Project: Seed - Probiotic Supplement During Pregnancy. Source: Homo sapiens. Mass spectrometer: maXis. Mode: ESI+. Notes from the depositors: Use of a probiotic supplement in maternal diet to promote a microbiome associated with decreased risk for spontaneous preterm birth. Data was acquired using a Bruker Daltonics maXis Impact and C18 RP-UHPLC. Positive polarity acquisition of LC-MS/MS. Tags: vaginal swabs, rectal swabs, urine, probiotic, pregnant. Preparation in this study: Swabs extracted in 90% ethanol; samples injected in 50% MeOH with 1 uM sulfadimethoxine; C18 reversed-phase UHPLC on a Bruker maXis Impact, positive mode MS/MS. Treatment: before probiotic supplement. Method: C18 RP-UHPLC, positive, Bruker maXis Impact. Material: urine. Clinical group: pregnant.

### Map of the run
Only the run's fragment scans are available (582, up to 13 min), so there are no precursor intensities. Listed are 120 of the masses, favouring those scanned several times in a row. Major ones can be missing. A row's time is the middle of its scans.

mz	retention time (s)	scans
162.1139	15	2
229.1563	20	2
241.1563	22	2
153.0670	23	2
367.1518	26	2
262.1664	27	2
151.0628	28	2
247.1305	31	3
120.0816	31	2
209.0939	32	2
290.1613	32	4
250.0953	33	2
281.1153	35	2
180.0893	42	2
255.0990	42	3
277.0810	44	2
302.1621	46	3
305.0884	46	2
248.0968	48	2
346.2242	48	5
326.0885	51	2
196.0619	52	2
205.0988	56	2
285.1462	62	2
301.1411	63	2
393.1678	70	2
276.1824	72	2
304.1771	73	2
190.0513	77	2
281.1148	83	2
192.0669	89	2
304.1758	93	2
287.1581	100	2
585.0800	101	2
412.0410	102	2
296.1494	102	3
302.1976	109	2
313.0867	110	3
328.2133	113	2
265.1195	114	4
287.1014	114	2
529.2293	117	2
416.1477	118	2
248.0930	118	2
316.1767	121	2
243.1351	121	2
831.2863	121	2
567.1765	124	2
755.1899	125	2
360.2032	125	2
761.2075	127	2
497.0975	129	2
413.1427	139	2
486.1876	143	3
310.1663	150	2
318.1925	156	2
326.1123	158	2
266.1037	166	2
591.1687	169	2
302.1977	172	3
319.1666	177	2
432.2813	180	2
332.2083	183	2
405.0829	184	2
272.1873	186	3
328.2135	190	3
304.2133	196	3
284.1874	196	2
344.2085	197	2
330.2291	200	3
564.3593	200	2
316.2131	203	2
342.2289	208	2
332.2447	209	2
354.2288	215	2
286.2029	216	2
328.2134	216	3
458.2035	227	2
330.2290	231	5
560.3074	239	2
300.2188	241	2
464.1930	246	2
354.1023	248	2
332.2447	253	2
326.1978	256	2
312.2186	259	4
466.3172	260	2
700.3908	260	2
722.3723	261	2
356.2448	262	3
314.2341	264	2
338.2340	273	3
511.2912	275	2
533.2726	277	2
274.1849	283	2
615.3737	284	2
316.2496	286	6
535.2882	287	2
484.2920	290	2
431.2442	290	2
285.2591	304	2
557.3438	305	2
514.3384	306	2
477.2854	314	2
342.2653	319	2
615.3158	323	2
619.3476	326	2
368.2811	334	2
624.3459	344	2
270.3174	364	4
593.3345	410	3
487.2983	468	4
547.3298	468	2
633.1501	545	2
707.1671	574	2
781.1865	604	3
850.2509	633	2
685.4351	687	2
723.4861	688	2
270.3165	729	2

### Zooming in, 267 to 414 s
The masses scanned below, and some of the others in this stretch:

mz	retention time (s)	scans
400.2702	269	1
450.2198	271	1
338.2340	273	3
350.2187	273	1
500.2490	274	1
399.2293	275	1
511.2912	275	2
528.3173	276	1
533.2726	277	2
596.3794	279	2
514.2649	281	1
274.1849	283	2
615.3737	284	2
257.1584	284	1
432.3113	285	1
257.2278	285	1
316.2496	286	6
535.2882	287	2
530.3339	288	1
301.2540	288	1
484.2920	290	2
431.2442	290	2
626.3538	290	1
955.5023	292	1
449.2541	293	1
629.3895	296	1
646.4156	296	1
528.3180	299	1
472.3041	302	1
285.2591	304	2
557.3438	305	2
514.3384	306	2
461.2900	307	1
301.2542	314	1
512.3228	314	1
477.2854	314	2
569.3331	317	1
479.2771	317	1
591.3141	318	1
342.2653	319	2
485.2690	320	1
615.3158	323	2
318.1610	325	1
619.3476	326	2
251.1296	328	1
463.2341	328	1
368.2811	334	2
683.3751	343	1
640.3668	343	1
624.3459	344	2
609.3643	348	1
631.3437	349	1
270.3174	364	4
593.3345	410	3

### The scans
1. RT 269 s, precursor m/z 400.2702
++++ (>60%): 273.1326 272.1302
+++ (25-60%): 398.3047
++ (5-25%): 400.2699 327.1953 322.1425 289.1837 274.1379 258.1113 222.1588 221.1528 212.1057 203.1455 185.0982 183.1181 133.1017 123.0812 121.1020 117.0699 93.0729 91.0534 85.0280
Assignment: The ion is C21H38NO6+. This scan alone may not settle the call. Much of the strong signal is not assigned to this ion.

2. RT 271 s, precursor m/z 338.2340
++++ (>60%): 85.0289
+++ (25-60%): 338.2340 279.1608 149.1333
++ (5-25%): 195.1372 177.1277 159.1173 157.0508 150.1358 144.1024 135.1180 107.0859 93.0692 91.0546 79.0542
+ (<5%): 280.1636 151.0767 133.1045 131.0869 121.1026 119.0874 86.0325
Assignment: Fragments are those of a acylcarnitine. Mass fits CAR 12:3, C19H31NO4, as [M+H]+.
Assigned peaks:
  m/z 79.0542 C6H7+
  m/z 85.0289 C4H5O2+
  m/z 91.0546 C7H7+
  m/z 93.0692 C7H9+
  m/z 107.0859 C8H11+
  m/z 121.1026 C9H13+
  m/z 131.0869 C10H11+
  m/z 135.1180 C10H15+
  m/z 144.1024 C7H14NO2+ (C12H18O2 lost)
  m/z 149.1333 C11H17+ (C8H15NO4 lost)
  m/z 151.0767 C9H11O2+ (C10H21NO2 lost)
  m/z 157.0508 C7H9O4+ (C12H23N lost)
  m/z 159.1173 C12H15+ (C7H17NO4 lost)
  m/z 177.1277 C12H17O+ (C7H15NO3 lost)
  m/z 195.1372 C12H19O2+ (C7H13NO2 lost)
  m/z 279.1608 C16H23O4+ (C3H9N lost)
  m/z 338.2340 C19H32NO4+ precursor

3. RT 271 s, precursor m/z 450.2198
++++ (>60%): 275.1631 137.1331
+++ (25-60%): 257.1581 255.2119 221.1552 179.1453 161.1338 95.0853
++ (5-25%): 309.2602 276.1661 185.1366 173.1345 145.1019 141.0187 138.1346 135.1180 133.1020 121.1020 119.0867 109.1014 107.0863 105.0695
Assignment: Low-mass fragments fit 161.1338 C12H17+, 145.1019 C11H13+, 137.1331 C10H17+, 135.1180 C10H15+, 133.1020 C10H13+, 121.1020 C9H13+, 119.0867 C9H11+, 107.0863 C8H11+. Formula candidates: C20H38NO6P2+ 0.14.

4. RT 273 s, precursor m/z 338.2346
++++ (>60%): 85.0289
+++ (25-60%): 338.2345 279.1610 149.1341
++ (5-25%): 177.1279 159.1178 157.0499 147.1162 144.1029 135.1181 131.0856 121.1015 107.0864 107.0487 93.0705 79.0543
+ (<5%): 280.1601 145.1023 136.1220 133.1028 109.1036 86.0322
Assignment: Fragments are those of a acylcarnitine. Mass fits CAR 12:3, C19H31NO4, as [M+H]+.
Assigned peaks:
  m/z 79.0543 C6H7+
  m/z 85.0289 C4H5O2+
  m/z 93.0705 C7H9+
  m/z 107.0487 C7H7O+
  m/z 107.0864 C8H11+
  m/z 121.1015 C9H13+
  m/z 131.0856 C10H11+
  m/z 133.1028 C10H13+
  m/z 135.1181 C10H15+
  m/z 144.1029 C7H14NO2+ (C12H18O2 lost)
  m/z 145.1023 C11H13+ (C8H19NO4 lost)
  m/z 147.1162 C11H15+ (C8H17NO4 lost)
  m/z 149.1341 C11H17+ (C8H15NO4 lost)
  m/z 157.0499 C7H9O4+ (C12H23N lost)
  m/z 159.1178 C12H15+ (C7H17NO4 lost)
  m/z 177.1279 C12H17O+ (C7H15NO3 lost)
  m/z 279.1610 C16H23O4+ (C3H9N lost)
  m/z 338.2345 C19H32NO4+ precursor

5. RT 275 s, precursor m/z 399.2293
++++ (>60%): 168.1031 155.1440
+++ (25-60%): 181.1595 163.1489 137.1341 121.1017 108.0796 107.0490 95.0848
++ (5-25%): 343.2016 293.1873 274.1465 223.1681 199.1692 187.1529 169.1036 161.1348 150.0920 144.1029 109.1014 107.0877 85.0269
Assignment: Low-mass fragments fit 163.1489 C12H19+, 137.1341 C10H17+, 121.1017 C9H13+.

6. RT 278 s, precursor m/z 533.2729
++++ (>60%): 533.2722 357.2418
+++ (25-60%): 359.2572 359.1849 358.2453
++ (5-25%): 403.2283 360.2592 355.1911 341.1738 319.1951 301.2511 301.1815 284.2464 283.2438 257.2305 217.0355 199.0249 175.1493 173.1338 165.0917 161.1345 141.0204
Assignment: C27H42NaO9+; most likely C27H42O9 as [M+Na]+. No structure assigned.
Structure candidates for C27H42O9 [M+Na]+, most likely first:
  17alpha-hydroxypregnanolone glucuronide, CC(=O)C1(O)CCC2C3CCC4CC(OC5OC(C(=O)O)C(O)C(O)C5O)CCC4(C)C3CCC21C: 18%
  CC12CCC(O)CC1CCC1C2CCC2(C)C(C(=O)COC3OC(C(=O)O)C(O)C(O)C3O)CCC12: 6%
  CC12CCC(OC3OC(C(=O)O)C(O)C(O)C3O)CC1CCC1C2CCC2(C)C(C(=O)CO)CCC12: 4%
  something else: 72%
Assigned peaks:
  m/z 141.0204 C6H5O4+
  m/z 161.1345 C12H17+
  m/z 165.0917 C10H13O2+
  m/z 173.1338 C13H17+
  m/z 175.1493 C13H19+
  m/z 199.0249 C8H7O6+
  m/z 217.0355 C8H9O7+
  m/z 283.2438 C21H31+
  m/z 301.2511 C19H34NaO+
  m/z 319.1951 C19H27O4+
  m/z 341.1738 C19H26NaO4+ (C8H16O5 lost)
  m/z 355.1911 C20H28NaO4+ (C7H14O5 lost)
  m/z 357.2418 C21H34NaO3+ (C6H8O6 lost)
  m/z 533.2722 C27H42NaO9+ precursor

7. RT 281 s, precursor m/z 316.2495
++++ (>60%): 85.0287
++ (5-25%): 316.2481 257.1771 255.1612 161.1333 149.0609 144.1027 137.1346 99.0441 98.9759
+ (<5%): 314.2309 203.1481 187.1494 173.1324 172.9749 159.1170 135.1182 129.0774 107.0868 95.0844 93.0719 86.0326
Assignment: Level 3: CAR 10:0 | C17H33NO4 | [M+H]+.
Assigned peaks:
  m/z 85.0287 C4H5O2+
  m/z 99.0441 C5H7O2+
  m/z 135.1182 C10H15+
  m/z 137.1346 C10H17+ (C7H17NO4 lost)
  m/z 144.1027 C7H14NO2+ (C10H20O2 lost)
  m/z 149.0609 C9H9O2+
  m/z 159.1170 C12H15+
  m/z 161.1333 C12H17+
  m/z 257.1771 C14H25O4+ (C3H9N lost)
  m/z 316.2481 C17H34NO4+ precursor

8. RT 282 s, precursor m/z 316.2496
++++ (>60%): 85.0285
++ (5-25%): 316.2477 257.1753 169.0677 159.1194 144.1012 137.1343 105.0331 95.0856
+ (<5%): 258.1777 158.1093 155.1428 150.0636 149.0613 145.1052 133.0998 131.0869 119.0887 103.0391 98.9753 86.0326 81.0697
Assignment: Level 3: CAR 10:0 | C17H33NO4 | [M+H]+.
Assigned peaks:
  m/z 85.0285 C4H5O2+
  m/z 95.0856 C7H11+
  m/z 105.0331 C7H5O+
  m/z 137.1343 C10H17+ (C7H17NO4 lost)
  m/z 155.1428 C10H19O+ (C7H15NO3 lost)
  m/z 257.1753 C14H25O4+ (C3H9N lost)
  m/z 316.2477 C17H34NO4+ precursor

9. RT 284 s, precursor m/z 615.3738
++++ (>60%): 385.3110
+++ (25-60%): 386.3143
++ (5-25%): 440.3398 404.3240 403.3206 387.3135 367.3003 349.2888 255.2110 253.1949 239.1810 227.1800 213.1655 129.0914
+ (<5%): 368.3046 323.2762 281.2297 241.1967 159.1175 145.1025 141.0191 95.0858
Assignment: C32H55O11+; most likely C32H54O11 as [M+H]+. No structure assigned.
Assigned peaks:
  m/z 95.0858 C7H11+
  m/z 129.0914 C7H13O2+
  m/z 141.0191 C6H5O4+
  m/z 145.1025 C11H13+
  m/z 159.1175 C12H15+
  m/z 213.1655 C16H21+
  m/z 227.1800 C17H23+
  m/z 239.1810 C18H23+
  m/z 241.1967 C18H25+
  m/z 253.1949 C19H25+
  m/z 255.2110 C19H27+
  m/z 281.2297 C21H29+
  m/z 323.2762 C24H35+
  m/z 385.3110 C26H41O2+
  m/z 403.3206 C26H43O3+

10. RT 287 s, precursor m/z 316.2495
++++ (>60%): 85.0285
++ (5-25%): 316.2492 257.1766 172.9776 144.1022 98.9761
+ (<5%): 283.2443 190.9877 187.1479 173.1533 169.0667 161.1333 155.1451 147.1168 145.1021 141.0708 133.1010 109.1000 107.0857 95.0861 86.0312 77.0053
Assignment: Lipid: CAR 10:0 (C17H33NO4, [M+H]+).
Assigned peaks:
  m/z 85.0285 C4H5O2+
  m/z 107.0857 C8H11+
  m/z 133.1010 C10H13+
  m/z 144.1022 C7H14NO2+ (C10H20O2 lost)
  m/z 161.1333 C12H17+
  m/z 173.1533 C10H21O2+ (C7H13NO2 lost)
  m/z 257.1766 C14H25O4+ (C3H9N lost)
  m/z 316.2492 C17H34NO4+ precursor

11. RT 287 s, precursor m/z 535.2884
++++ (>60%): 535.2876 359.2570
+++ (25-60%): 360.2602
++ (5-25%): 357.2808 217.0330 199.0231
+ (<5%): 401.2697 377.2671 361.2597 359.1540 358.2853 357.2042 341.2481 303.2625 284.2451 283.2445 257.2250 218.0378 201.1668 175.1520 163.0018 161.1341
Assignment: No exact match. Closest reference: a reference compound, CC(CCC(=O)O)C1CCC2C3CCC4CC(OC5OC(C(=O)O)C(O)C(O)C5O)CCC4(C)C3CC(O)C12C ([M+Na]+ 591.3140), shifted by -56.0262 (-C3H4O). Likely C27H44O9, observed as [M+Na]+. The formula is firmer than the structure.
Assigned peaks:
  m/z 163.0018 C6H4NaO4+
  m/z 217.0330 C6H10NaO7+
  m/z 283.2445 C21H31+
  m/z 359.2570 C21H36NaO3+ (C6H8O6 lost)
  m/z 535.2876 C27H44NaO9+ precursor

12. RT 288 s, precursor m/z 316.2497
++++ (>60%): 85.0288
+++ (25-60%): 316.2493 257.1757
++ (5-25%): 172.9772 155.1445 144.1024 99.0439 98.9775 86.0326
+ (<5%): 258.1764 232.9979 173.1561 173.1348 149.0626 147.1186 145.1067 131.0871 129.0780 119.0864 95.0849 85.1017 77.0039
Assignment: CAR 10:0, C17H33NO4, [M+H]+; acylcarnitine by its class-specific fragments.
Assigned peaks:
  m/z 85.0288 C4H5O2+
  m/z 99.0439 C5H7O2+
  m/z 144.1024 C7H14NO2+ (C10H20O2 lost)
  m/z 155.1445 C10H19O+ (C7H15NO3 lost)
  m/z 257.1757 C14H25O4+ (C3H9N lost)
  m/z 316.2493 C17H34NO4+ precursor

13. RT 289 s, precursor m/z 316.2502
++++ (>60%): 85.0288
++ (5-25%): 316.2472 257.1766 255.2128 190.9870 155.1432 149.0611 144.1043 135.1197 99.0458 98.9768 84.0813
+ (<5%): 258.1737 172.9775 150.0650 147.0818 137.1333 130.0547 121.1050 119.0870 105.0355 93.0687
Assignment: Fragments are those of a acylcarnitine. Mass fits CAR 10:0, C17H33NO4, as [M+H]+.
Assigned peaks:
  m/z 84.0813 C5H10N+
  m/z 85.0288 C4H5O2+
  m/z 99.0458 C5H7O2+
  m/z 119.0870 C9H11+
  m/z 149.0611 C9H9O2+
  m/z 155.1432 C10H19O+ (C7H15NO3 lost)
  m/z 257.1766 C14H25O4+ (C3H9N lost)
  m/z 258.1737 C13H24NO4+ (C4H10 lost)
  m/z 316.2472 C17H34NO4+ precursor

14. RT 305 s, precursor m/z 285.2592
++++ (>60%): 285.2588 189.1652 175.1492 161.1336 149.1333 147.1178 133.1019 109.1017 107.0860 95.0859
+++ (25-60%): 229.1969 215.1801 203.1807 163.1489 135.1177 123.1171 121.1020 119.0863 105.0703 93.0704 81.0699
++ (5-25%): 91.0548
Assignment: The ion is C21H33+. May be an in-source fragment.
Assigned peaks:
  m/z 81.0699 C6H9+
  m/z 91.0548 C7H7+ (C14H26 lost)
  m/z 93.0704 C7H9+ (C14H24 lost)
  m/z 95.0859 C7H11+ (C14H22 lost)
  m/z 105.0703 C8H9+ (C13H24 lost)
  m/z 107.0860 C8H11+ (C13H22 lost)
  m/z 109.1017 C8H13+ (C13H20 lost)
  m/z 119.0863 C9H11+ (C12H22 lost)
  m/z 121.1020 C9H13+ (C12H20 lost)
  m/z 123.1171 C9H15+ (C12H18 lost)
  m/z 133.1019 C10H13+ (C11H20 lost)
  m/z 135.1177 C10H15+ (C11H18 lost)
  m/z 147.1178 C11H15+ (C10H18 lost)
  m/z 149.1333 C11H17+ (C10H16 lost)
  m/z 161.1336 C12H17+ (C9H16 lost)
  m/z 163.1489 C12H19+ (C9H14 lost)
  m/z 175.1492 C13H19+ (C8H14 lost)
  m/z 189.1652 C14H21+ (C7H12 lost)
  m/z 203.1807 C15H23+ (C6H10 lost)
  m/z 215.1801 C16H23+ (C5H10 lost)
  m/z 229.1969 C17H25+ (C4H8 lost)
  m/z 285.2588 C21H33+ precursor

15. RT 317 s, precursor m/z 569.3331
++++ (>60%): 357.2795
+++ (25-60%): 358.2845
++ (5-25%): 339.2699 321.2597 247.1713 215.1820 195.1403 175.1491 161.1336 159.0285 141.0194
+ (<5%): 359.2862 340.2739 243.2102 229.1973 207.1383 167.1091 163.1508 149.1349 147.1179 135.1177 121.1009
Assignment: Neutral formula C30H48O10 ([M+H]+); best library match 23-carboxy-7-hydroxy-24-norcholan-3-yl b-D-glucopyranosiduronic acid, SMILES CC(CCC(=O)O)C1CCC2C3C(O)CC4CC(OC5OC(C(=O)O)C(O)C(O)C5O)CCC4(C)C3CCC12C. Ambiguous: CC(CCC(=O)O)C1CCC2C3CCC4CC(OC5OC(C(=O)O)C(O)C(O)C5O)CCC4(C)C3CC(O)C12C fits too.
Assigned peaks:
  m/z 121.1009 C9H13+
  m/z 135.1177 C10H15+
  m/z 141.0194 C6H5O4+
  m/z 147.1179 C11H15+
  m/z 159.0285 C6H7O5+
  m/z 161.1336 C12H17+
  m/z 175.1491 C13H19+
  m/z 195.1403 C12H19O2+
  m/z 207.1383 C13H19O2+
  m/z 215.1820 C16H23+
  m/z 229.1973 C17H25+
  m/z 243.2102 C18H27+
  m/z 247.1713 C16H23O2+
  m/z 339.2699 C24H35O+
  m/z 357.2795 C24H37O2+

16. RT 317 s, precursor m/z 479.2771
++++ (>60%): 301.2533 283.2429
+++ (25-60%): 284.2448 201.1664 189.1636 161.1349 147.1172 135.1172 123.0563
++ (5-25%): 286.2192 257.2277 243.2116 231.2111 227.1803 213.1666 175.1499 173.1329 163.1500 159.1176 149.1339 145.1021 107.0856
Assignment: Low-mass fragments fit 163.1500 C12H19+, 159.1176 C12H15+, 149.1339 C11H17+, 145.1021 C11H13+.

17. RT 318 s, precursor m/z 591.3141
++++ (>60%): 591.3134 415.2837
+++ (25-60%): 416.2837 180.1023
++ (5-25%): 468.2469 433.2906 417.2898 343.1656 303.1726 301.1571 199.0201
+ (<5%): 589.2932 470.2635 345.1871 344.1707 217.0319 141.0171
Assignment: Elutes with scan 15, and the two masses fit one molecule, C30H48O10, as [M+H]+ there and [M+Na]+ here. So this ion is probably C30H48NaO10+.
Structure candidates for C30H48O10 [M+Na]+, most likely first:
  chenodeoxycholoyl-24-O-(beta-glucuronate), CC(CCC(=O)OC1OC(C(=O)O)C(O)C(O)C1O)C1CCC2C3C(O)CC4CC(O)CCC4(C)C3CCC12C: 27%
  hyodeoxycholate 6-O-(beta-glucuronate), CC(CCC(=O)O)C1CCC2C3CC(OC4OC(C(=O)O)C(O)C(O)C4O)C4CC(O)CCC4(C)C3CCC12C: 12%
  CC(CCC(=O)O)C1CCC2C3C(O)CC4CC(OC5OC(C(=O)O)C(O)C(O)C5O)CCC4(C)C3CCC12C: 8%
  hyodeoxycholoyl-24-O-(beta-glucuronate), CC(CCC(=O)OC1OC(C(=O)O)C(O)C(O)C1O)C1CCC2C3CC(O)C4CC(O)CCC4(C)C3CCC12C: 5%
  something else: 48%
Assigned peaks:
  m/z 141.0171 C4H6NaO4+
  m/z 217.0319 C6H10NaO7+
  m/z 415.2837 C24H40NaO4+ (C6H8O6 lost)
  m/z 591.3134 C30H48NaO10+ precursor

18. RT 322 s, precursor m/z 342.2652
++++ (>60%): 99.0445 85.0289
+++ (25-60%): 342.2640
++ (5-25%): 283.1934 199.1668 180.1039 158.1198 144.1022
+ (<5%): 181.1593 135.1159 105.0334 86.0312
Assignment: CAR 12:1, C19H35NO4, [M+H]+; acylcarnitine by its class-specific fragments.
Assigned peaks:
  m/z 85.0289 C4H5O2+
  m/z 99.0445 C5H7O2+
  m/z 144.1022 C7H14NO2+ (C12H22O2 lost)
  m/z 158.1198 C8H16NO2+ (C11H20O2 lost)
  m/z 180.1039 C10H14NO2+
  m/z 181.1593 C12H21O+ (C7H15NO3 lost)
  m/z 283.1934 C16H27O4+ (C3H9N lost)
  m/z 342.2640 C19H36NO4+ precursor

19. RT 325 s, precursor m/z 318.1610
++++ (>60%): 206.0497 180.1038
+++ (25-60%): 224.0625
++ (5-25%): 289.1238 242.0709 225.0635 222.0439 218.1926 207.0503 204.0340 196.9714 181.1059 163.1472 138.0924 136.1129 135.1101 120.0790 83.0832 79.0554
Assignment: Low-mass fragments fit 136.1129 C9H14N+, 79.0554 C6H7+.

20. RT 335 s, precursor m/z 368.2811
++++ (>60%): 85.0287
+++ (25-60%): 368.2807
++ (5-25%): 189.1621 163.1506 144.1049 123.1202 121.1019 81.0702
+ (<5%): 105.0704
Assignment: The ion is C21H38NO4+.
Assigned peaks:
  m/z 81.0702 C6H9+
  m/z 85.0287 C4H5O2+
  m/z 105.0704 C8H9+
  m/z 121.1019 C9H13+
  m/z 368.2807 C21H38NO4+ precursor

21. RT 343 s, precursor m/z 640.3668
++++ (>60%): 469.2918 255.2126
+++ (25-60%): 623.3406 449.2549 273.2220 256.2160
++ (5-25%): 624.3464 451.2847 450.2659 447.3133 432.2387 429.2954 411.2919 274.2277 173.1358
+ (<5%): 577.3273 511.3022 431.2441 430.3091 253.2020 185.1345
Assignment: Best ion formula, uncertain: C33H54NO11+.
Assigned peaks:
  m/z 185.1345 C14H17+
  m/z 255.2126 C19H27+
  m/z 273.2220 C19H29O+
  m/z 411.2919 C27H39O3+
  m/z 431.2441 C25H35O6+
  m/z 432.2387 C24H34NO6+
  m/z 447.3133 C27H43O5+ (C6H11NO6 lost)
  m/z 449.2549 C25H37O7+ (C8H17NO4 lost)
  m/z 623.3406 C33H51O11+ (NH3 lost)

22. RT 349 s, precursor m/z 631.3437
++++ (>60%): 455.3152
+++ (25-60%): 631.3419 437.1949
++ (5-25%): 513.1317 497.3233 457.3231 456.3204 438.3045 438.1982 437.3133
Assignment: C33H52NaO10+; most likely C33H52O10 as [M+Na]+. No structure assigned. This scan alone may not settle the call.
Assigned peaks:
  m/z 437.3133 C22H45O8+ (C11H7NaO2 lost)
  m/z 455.3152 C27H44NaO4+ (C6H8O6 lost)
  m/z 497.3233 C29H46NaO5+ (C4H6O5 lost)
  m/z 631.3419 C33H52NaO10+ precursor

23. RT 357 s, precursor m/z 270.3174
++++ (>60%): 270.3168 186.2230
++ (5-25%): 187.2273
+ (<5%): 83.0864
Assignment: The ion is C18H40N+. Likely class: Organonitrogen compounds.
Assigned peaks:
  m/z 83.0864 C6H11+
  m/z 186.2230 C12H28N+ (C6H12 lost)
  m/z 270.3168 C18H40N+ precursor

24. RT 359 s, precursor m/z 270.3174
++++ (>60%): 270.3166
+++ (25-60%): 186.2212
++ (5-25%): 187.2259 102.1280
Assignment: The ion is C18H40N+.
Assigned peaks:
  m/z 102.1280 C6H16N+ (C12H24 lost)
  m/z 186.2212 C12H28N+ (C6H12 lost)
  m/z 270.3166 C18H40N+ precursor

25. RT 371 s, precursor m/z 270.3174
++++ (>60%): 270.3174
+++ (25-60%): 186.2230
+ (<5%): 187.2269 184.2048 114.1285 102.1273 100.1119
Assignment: The ion is C18H40N+.
Assigned peaks:
  m/z 102.1273 C6H16N+ (C12H24 lost)
  m/z 186.2230 C12H28N+ (C6H12 lost)
  m/z 270.3174 C18H40N+ precursor

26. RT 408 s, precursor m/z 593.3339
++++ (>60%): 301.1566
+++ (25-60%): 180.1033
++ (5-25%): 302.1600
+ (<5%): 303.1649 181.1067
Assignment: The ion is C33H45N4O6+.
Assigned peaks:
  m/z 180.1033 C10H14NO2+
  m/z 301.1566 C17H21N2O3+

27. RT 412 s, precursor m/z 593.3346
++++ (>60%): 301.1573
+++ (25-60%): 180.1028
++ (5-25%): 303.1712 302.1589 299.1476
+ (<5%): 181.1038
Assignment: The ion is C33H45N4O6+.
Assigned peaks:
  m/z 180.1028 C10H14NO2+
  m/z 301.1573 C17H21N2O3+
  m/z 303.1712 C17H23N2O3+

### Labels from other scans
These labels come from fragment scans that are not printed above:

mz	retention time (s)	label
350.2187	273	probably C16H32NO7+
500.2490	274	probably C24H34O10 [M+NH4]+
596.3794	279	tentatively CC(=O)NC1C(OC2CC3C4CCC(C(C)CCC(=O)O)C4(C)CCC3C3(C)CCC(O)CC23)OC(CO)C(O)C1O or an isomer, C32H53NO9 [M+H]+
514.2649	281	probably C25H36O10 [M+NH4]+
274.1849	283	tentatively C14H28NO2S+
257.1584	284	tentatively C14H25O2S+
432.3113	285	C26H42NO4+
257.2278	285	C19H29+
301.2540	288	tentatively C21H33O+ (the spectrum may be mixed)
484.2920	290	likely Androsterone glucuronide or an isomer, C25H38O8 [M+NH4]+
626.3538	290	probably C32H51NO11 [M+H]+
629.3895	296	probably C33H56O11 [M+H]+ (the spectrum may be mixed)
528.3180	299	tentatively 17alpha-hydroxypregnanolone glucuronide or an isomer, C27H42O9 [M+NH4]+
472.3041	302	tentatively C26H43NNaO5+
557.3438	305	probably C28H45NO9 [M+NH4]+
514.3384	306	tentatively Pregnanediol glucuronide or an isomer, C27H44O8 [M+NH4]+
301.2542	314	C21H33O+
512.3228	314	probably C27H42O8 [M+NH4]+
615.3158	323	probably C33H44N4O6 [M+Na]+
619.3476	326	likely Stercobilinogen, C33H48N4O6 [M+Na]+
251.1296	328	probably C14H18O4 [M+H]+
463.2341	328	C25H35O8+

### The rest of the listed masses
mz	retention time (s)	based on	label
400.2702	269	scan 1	probably C21H38NO6+ (the spectrum may be mixed)
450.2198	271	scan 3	not assigned
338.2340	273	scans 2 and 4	CAR 12:3, C19H31NO4 [M+H]+
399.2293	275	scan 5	not assigned
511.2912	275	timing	probably [M+H]+ of the molecule that gives 533.2726 (C27H42O9)
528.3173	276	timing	probably [M+NH4]+ of the molecule that gives 533.2726 (C27H42O9)
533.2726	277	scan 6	probably C27H42O9 [M+Na]+
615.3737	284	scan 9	probably C32H54O11 [M+H]+
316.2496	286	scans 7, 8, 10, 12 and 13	CAR 10:0, C17H33NO4 [M+H]+
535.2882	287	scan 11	probably C27H44O9 [M+Na]+
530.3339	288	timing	probably [M+NH4]+ of the molecule that gives 535.2882 (C27H44O9)
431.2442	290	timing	probably [M+H-2H2O]+ of the molecule that gives 484.2920 (likely Androsterone glucuronide or an isomer)
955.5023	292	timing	probably [2M+Na]+ of the molecule that gives 484.2920 (likely Androsterone glucuronide or an isomer)
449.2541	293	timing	probably [M+H-H2O]+ of the molecule that gives 484.2920 (likely Androsterone glucuronide or an isomer)
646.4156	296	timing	probably [M+NH4]+ of the molecule that gives 629.3895 (C33H56O11)
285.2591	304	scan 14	C21H33+
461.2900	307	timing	probably [M+H-2H2O]+ of the molecule that gives 514.3384 (tentatively Pregnanediol glucuronide or an isomer)
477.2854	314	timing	probably [M+H-H2O]+ of the molecule that gives 512.3228 (C27H42O8)
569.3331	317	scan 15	putatively 23-carboxy-7-hydroxy-24-norcholan-3-yl b-D-glucopyranosiduronic acid or an isomer, C30H48O10 [M+H]+
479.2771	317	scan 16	not assigned
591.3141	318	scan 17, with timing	probably [M+Na]+ of the molecule that gives 569.3331 (C30H48O10)
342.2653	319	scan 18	CAR 12:1, C19H35NO4 [M+H]+
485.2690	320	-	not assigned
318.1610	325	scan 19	not assigned
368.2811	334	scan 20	C21H38NO4+
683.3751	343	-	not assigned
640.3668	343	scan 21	tentatively C33H54NO11+
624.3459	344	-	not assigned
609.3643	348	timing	probably [M+H]+ of the molecule that gives 631.3437 (C33H52O10)
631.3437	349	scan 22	probably C33H52O10 [M+Na]+
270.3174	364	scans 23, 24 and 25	C18H40N+
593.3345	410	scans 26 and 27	C33H45N4O6+

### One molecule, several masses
- At 277 s, 3 masses probably come from one molecule, C27H42O9: 533.2726 [M+Na]+, 511.2912 [M+H]+ and 528.3173 [M+NH4]+.
- At 287 s, 2 masses probably come from one molecule, C27H44O9: 535.2882 [M+Na]+ and 530.3339 [M+NH4]+.
- At 290 s, 4 masses probably come from one molecule, likely Androsterone glucuronide or an isomer (C25H38O8): 484.2920 [M+NH4]+, 449.2541 [M+H-H2O]+, 431.2442 [M+H-2H2O]+ and 955.5023 [2M+Na]+.
- At 296 s, 2 masses probably come from one molecule, C33H56O11: 629.3895 [M+H]+ and 646.4156 [M+NH4]+.
- At 306 s, 2 masses probably come from one molecule, tentatively Pregnanediol glucuronide or an isomer (C27H44O8): 514.3384 [M+NH4]+ and 461.2900 [M+H-2H2O]+.
- At 314 s, 2 masses probably come from one molecule, C27H42O8: 512.3228 [M+NH4]+ and 477.2854 [M+H-H2O]+.
- At 317 s, 2 masses probably come from one molecule, putatively 23-carboxy-7-hydroxy-24-norcholan-3-yl b-D-glucopyranosiduronic acid or an isomer (C30H48O10): 569.3331 [M+H]+ and 591.3141 [M+Na]+.
- At 349 s, 2 masses probably come from one molecule, C33H52O10: 631.3437 [M+Na]+ and 609.3643 [M+H]+.